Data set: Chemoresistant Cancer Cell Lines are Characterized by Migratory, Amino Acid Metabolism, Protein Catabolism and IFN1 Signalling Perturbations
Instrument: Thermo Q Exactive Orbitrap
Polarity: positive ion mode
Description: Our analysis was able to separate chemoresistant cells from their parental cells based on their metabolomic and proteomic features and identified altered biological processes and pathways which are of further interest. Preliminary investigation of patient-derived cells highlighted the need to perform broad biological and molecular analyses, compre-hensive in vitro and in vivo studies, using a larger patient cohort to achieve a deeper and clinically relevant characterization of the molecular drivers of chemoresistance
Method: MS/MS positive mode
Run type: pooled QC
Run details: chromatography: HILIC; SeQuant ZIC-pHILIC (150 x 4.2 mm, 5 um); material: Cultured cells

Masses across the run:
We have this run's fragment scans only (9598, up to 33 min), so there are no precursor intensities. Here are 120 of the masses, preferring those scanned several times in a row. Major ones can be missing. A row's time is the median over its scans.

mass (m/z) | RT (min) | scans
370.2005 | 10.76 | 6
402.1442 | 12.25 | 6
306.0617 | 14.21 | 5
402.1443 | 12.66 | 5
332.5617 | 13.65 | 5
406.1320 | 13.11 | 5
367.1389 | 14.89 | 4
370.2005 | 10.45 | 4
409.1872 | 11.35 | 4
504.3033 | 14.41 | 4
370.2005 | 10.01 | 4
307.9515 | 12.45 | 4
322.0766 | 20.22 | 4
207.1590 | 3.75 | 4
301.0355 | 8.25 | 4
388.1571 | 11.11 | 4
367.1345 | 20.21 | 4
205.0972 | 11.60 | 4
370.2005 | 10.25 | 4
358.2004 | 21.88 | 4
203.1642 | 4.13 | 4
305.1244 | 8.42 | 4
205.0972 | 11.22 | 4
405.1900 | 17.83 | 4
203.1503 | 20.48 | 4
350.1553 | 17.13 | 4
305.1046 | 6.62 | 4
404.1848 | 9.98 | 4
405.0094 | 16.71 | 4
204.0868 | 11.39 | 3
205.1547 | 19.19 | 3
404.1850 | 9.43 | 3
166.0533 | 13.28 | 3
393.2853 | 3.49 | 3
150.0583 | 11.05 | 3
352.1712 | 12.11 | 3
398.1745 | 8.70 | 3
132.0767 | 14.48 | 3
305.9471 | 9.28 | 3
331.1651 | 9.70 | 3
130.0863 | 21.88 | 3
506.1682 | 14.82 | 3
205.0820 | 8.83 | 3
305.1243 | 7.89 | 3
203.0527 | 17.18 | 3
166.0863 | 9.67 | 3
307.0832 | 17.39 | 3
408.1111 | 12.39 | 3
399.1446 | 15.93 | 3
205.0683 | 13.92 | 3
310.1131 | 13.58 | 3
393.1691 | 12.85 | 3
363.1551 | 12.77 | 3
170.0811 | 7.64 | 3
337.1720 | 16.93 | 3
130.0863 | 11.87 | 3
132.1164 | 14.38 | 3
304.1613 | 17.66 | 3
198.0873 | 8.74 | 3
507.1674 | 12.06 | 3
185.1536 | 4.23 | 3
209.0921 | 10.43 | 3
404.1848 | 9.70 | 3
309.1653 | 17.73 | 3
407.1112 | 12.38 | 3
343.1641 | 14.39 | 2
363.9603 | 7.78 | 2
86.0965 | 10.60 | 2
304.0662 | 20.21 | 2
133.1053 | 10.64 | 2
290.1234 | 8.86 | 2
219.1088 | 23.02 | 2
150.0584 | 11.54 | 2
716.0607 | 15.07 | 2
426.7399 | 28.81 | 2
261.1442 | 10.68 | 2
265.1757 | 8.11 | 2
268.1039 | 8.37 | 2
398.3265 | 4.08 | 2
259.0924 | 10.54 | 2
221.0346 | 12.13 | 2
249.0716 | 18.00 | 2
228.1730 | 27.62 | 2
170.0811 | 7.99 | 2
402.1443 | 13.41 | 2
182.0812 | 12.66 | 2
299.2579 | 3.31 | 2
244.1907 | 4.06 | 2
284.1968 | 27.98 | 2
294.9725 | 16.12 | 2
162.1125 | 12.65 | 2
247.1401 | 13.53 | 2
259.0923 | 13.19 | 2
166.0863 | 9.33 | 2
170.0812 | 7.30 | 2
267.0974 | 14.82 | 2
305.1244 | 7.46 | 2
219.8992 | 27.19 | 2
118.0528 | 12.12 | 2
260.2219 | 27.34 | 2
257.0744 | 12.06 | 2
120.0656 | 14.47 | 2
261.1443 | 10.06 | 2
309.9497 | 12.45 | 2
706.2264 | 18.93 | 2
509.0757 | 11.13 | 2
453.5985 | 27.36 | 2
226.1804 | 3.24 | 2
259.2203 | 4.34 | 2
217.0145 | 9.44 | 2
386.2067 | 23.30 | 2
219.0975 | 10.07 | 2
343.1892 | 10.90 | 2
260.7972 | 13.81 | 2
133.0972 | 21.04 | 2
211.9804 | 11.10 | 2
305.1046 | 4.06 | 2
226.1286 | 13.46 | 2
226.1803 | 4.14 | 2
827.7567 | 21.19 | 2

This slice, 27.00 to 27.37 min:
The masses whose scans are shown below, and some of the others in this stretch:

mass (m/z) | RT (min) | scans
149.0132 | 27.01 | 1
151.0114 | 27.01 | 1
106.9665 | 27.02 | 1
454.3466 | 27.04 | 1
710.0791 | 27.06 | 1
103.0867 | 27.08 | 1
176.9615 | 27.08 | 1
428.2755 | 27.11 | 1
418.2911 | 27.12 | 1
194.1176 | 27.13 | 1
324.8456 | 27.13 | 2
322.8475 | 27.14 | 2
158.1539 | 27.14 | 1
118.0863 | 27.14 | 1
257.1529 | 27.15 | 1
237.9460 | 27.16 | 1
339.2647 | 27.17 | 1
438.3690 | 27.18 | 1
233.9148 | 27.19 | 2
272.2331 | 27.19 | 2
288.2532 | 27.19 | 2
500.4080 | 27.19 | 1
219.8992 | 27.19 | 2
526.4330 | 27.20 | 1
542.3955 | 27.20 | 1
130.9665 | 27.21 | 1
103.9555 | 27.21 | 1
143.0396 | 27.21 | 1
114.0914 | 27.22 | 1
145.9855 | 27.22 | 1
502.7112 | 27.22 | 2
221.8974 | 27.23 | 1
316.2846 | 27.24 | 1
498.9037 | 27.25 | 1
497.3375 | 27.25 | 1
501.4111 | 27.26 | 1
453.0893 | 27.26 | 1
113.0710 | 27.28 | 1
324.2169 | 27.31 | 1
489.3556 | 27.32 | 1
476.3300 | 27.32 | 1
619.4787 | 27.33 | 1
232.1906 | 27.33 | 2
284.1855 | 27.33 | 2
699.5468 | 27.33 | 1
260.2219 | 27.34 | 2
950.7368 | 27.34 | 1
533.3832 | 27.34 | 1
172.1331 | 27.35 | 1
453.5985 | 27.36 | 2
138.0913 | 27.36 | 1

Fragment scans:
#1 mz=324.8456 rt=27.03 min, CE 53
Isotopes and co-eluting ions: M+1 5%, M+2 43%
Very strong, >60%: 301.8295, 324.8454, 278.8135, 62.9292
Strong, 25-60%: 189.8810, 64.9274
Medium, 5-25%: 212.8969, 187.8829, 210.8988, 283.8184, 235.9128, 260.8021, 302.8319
Likely inorganic or metal-containing ion. Confidence 0.80.

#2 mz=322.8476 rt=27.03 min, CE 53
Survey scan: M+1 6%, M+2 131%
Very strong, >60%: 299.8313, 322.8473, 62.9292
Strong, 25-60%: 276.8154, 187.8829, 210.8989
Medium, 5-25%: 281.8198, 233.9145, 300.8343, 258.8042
Likely inorganic or metal-containing ion. Confidence 0.80.

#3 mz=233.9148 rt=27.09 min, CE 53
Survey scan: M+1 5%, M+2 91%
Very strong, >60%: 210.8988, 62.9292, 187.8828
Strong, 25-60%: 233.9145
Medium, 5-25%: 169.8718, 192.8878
Likely inorganic or metal-containing ion. Confidence 0.80.

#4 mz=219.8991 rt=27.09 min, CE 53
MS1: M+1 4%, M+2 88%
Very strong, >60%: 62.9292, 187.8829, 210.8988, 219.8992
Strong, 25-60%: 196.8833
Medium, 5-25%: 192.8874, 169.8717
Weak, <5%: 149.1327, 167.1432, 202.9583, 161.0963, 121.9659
Likely inorganic or metal-containing ion. Confidence 0.80.

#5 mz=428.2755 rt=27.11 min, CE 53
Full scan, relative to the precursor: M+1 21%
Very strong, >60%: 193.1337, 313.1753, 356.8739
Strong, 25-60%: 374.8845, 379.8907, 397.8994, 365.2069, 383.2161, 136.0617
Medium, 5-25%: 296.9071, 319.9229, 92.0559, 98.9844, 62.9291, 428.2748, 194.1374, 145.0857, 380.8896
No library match. No formula scored well. Small ions: 145.0857 C7H13O3+, 136.0617 C5H6N5+.

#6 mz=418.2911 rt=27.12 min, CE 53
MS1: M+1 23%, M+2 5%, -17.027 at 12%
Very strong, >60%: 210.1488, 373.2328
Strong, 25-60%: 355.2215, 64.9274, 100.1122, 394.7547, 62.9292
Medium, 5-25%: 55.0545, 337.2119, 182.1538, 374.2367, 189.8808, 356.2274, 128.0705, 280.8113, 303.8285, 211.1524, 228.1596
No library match. No formula scored well. Mass differences fit C2H7N to 373.2328. Small ions: 128.0705 C6H10NO2+, 100.1122 C6H14N+, 55.0545 C4H7+.

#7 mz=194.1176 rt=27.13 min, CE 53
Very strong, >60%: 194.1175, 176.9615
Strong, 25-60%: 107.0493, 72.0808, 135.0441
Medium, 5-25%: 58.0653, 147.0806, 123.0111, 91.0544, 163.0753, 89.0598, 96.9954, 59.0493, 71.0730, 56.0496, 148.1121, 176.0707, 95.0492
C11H16NO2+; most likely C11H15NO2 as [M+H]+. No structure assigned. Confidence 0.70. The spectrum may be mixed.
Assigned peaks:
m/z 194.1175 C11H16NO2+ (precursor)
m/z 163.0753 C10H11O2+ loss of CH5N
m/z 148.1121 C10H14N+ loss of CH2O2
m/z 147.0806 C10H11O+ loss of CH5NO
m/z 135.0441 C8H7O2+ loss of C3H9N
m/z 107.0493 C7H7O+ loss of C4H9NO
m/z 95.0492 C6H7O+ loss of C5H9NO
m/z 91.0544 C7H7+
m/z 72.0808 C4H10N+
m/z 59.0493 C3H7O+
m/z 58.0653 C3H8N+
m/z 56.0496 C3H6N+

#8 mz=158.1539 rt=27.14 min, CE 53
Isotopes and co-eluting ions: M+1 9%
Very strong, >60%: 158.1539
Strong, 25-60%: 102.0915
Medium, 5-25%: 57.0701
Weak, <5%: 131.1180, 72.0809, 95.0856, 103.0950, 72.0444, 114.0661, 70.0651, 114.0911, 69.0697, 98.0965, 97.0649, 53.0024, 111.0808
C9H20NO+; most likely C9H19NO as [M+H]+. No structure assigned. Confidence 0.92.
Assigned peaks:
m/z 158.1539 C9H20NO+ (precursor)
m/z 114.0911 C6H12NO+ loss of C3H8
m/z 102.0915 C5H12NO+ loss of C4H8
m/z 98.0965 C6H12N+ loss of C3H8O
m/z 95.0856 C7H11+
m/z 72.0809 C4H10N+ loss of C5H10O
m/z 72.0444 C3H6NO+ loss of C6H14
m/z 70.0651 C4H8N+ loss of C5H12O
m/z 69.0697 C5H9+ loss of C4H11NO
m/z 57.0701 C4H9+

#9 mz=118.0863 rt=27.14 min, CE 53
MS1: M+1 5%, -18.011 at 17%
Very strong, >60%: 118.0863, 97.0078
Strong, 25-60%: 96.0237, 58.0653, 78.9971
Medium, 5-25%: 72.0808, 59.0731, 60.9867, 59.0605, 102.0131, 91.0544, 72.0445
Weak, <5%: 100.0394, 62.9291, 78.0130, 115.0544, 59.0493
Tentative composition C5H12NO2+.

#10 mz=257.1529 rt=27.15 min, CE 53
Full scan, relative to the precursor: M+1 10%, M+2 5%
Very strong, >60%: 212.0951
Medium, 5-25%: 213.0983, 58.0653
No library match. No formula scored well. Mass differences fit C2H7N to 212.0951. Small ions: 58.0653 C3H8N+.

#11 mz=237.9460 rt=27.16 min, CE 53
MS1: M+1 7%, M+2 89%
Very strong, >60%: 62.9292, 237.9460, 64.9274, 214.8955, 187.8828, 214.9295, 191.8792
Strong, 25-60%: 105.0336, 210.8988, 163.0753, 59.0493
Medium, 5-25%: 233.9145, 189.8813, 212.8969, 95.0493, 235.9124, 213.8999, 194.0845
Likely inorganic or metal-containing ion. Confidence 0.80.

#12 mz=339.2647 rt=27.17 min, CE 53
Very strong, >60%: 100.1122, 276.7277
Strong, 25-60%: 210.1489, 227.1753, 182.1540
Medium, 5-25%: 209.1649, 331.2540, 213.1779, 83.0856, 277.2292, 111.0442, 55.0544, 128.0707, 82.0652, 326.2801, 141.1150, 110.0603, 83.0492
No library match. No formula scored well. Small ions: 128.0707 C6H10NO2+, 111.0442 C6H7O2+, 110.0603 C6H8NO+, 100.1122 C6H14N+, 83.0856 C6H11+, 83.0492 C5H7O+, 82.0652 C5H8N+, 55.0544 C4H7+.

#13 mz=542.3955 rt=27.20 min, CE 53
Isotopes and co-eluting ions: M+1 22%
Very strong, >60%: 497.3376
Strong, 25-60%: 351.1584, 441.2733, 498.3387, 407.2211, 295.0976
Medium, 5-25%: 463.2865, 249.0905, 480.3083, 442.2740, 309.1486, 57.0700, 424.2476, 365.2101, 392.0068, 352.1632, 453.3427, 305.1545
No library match. No formula scored well. Mass differences fit C2H7N to 497.3376. Small ions: 57.0700 C4H9+.

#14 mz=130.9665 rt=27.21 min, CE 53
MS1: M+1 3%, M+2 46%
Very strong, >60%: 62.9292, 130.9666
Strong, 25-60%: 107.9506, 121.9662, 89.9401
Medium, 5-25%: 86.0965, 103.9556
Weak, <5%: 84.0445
Probably not a sample metabolite as such: copper adduct ion, CuC3H4N2+. Confidence 0.96.

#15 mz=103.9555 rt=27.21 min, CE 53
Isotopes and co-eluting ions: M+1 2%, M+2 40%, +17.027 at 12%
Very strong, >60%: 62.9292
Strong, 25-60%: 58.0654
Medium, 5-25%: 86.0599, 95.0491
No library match. No formula scored well.

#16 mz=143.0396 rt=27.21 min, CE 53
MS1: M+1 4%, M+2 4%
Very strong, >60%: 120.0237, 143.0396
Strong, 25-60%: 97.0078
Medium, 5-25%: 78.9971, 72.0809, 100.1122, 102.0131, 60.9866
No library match. No formula scored well.

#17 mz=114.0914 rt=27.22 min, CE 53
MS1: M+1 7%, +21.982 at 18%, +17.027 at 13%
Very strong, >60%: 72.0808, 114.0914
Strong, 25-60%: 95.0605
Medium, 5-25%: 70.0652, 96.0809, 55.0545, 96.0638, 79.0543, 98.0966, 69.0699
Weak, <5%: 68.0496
C6H12NO+; most likely C6H11NO as [M+H]+. No structure assigned. Confidence 0.73.
Assigned peaks:
m/z 114.0914 C6H12NO+ (precursor)
m/z 96.0809 C6H10N+ loss of H2O
m/z 79.0543 C6H7+ loss of H2O + NH3
m/z 72.0808 C4H10N+ loss of C2H2O
m/z 70.0652 C4H8N+ loss of C2H4O
m/z 69.0699 C5H9+ loss of CH3NO
m/z 68.0496 C4H6N+ loss of C2H6O
m/z 55.0545 C4H7+ loss of C2H5NO

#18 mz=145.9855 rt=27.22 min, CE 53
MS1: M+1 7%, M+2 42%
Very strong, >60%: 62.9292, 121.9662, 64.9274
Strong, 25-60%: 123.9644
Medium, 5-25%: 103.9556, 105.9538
Likely inorganic or metal-containing ion. Confidence 0.80.

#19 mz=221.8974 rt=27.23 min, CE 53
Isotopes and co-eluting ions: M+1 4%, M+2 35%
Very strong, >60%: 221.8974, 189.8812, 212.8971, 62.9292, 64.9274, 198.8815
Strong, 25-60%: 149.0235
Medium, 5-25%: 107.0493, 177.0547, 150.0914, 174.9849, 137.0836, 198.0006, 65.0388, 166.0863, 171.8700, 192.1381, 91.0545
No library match. No formula scored well.

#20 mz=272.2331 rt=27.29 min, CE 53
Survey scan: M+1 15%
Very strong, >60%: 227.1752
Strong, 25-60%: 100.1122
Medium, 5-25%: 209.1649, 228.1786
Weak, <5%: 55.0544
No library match. Ranked ion formulas (unconfirmed): C14H30N3O2+ 0.90. If right, neutral C14H29N3O2, [M+H]+. Assuming C14H30N3O2+: assigned product ions: 227.1752 C12H23N2O2+, 209.1649 C12H21N2O+, 100.1122 C6H14N+, 55.0544 C4H7+. Mass differences fit C2H7N to 227.1752.

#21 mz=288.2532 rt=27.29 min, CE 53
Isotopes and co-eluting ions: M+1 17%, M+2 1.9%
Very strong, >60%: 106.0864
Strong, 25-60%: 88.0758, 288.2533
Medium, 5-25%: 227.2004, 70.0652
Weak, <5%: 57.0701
C16H33NO3, seen as [M+H]+. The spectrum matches Lauryl diethanolamide, C(CCCCCCCCCC)C(=O)N(CCO)CCO (MSI level 2). Chain, branch and double-bond positions are not determined.
Assigned peaks:
m/z 288.2533 C16H34NO3+ (precursor)
m/z 227.2004 C14H27O2+ loss of C2H7NO
m/z 106.0864 C4H12NO2+
m/z 88.0758 C4H10NO+
m/z 70.0652 C4H8N+
m/z 57.0701 C4H9+

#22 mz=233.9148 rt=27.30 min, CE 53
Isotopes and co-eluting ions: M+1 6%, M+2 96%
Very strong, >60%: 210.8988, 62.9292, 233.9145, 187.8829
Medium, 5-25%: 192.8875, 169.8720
Likely inorganic or metal-containing ion. Confidence 0.80.

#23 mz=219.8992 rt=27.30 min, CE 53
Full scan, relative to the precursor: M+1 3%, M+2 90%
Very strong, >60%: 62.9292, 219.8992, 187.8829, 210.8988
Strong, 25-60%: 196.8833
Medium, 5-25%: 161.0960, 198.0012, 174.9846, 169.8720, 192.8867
Likely inorganic or metal-containing ion. Confidence 0.80.

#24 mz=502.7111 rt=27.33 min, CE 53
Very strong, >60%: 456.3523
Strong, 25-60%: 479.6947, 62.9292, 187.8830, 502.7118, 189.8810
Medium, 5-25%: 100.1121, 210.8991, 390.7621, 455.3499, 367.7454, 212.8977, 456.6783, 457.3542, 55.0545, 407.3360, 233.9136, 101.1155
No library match. No formula scored well. Small ions: 100.1121 C6H14N+, 55.0545 C4H7+.

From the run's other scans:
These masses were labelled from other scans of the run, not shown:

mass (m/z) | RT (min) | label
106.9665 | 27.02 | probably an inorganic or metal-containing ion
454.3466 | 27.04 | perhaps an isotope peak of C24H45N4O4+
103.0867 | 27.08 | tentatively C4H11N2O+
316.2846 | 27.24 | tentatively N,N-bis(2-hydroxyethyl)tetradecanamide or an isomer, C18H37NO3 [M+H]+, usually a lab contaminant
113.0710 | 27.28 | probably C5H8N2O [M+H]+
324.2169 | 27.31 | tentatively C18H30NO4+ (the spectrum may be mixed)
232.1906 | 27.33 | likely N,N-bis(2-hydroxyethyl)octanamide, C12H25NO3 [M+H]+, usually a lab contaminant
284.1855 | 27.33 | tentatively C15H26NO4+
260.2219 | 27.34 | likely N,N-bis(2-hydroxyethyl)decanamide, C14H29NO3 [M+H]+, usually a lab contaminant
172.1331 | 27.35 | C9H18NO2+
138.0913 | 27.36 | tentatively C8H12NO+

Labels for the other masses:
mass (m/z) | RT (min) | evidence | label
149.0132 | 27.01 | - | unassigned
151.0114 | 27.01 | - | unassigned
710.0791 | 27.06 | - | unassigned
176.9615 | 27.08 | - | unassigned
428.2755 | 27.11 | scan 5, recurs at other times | unassigned (perhaps background, or a peak's tail)
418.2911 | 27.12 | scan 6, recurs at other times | unassigned (perhaps background, or a peak's tail)
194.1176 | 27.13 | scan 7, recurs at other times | probably C11H15NO2 [M+H]+ (the spectrum may be mixed) (perhaps background, or a peak's tail)
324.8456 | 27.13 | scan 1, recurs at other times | probably an inorganic or metal-containing ion (perhaps background, or a peak's tail)
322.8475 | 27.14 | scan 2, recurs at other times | probably an inorganic or metal-containing ion (perhaps background, or a peak's tail)
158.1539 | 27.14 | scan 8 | probably C9H19NO [M+H]+
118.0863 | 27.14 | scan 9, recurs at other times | tentatively C5H12NO2+ (perhaps background, or a peak's tail)
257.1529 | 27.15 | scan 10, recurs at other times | unassigned (perhaps background, or a peak's tail)
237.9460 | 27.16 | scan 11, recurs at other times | probably an inorganic or metal-containing ion (perhaps background, or a peak's tail)
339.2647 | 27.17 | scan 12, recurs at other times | unassigned (perhaps background, or a peak's tail)
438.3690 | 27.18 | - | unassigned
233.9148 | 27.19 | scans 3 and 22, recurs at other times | probably an inorganic or metal-containing ion (perhaps background, or a peak's tail)
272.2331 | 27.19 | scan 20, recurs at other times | unassigned (perhaps background, or a peak's tail)
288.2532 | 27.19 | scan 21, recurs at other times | putatively Lauryl diethanolamide or an isomer, C16H33NO3 [M+H]+, usually a lab contaminant (perhaps background, or a peak's tail)
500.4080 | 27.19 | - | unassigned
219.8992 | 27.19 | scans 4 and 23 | probably an inorganic or metal-containing ion
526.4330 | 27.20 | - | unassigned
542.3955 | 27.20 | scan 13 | unassigned
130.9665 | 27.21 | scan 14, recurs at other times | probably a copper adduct ion (perhaps background, or a peak's tail)
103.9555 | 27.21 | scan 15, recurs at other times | unassigned (perhaps background, or a peak's tail)
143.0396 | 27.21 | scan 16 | unassigned
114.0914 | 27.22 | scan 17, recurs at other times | probably C6H11NO [M+H]+ (perhaps background, or a peak's tail)
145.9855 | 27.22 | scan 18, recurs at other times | probably an inorganic or metal-containing ion (perhaps background, or a peak's tail)
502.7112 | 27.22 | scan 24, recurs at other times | unassigned (perhaps background, or a peak's tail)
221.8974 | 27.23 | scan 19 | unassigned
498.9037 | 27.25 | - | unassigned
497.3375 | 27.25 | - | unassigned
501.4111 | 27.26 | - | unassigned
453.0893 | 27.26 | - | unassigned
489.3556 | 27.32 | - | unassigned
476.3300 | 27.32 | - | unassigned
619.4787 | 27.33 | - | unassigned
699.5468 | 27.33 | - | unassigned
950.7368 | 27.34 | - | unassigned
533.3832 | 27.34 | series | probably an ethoxylated polymer, in a series with steps of C2H4O
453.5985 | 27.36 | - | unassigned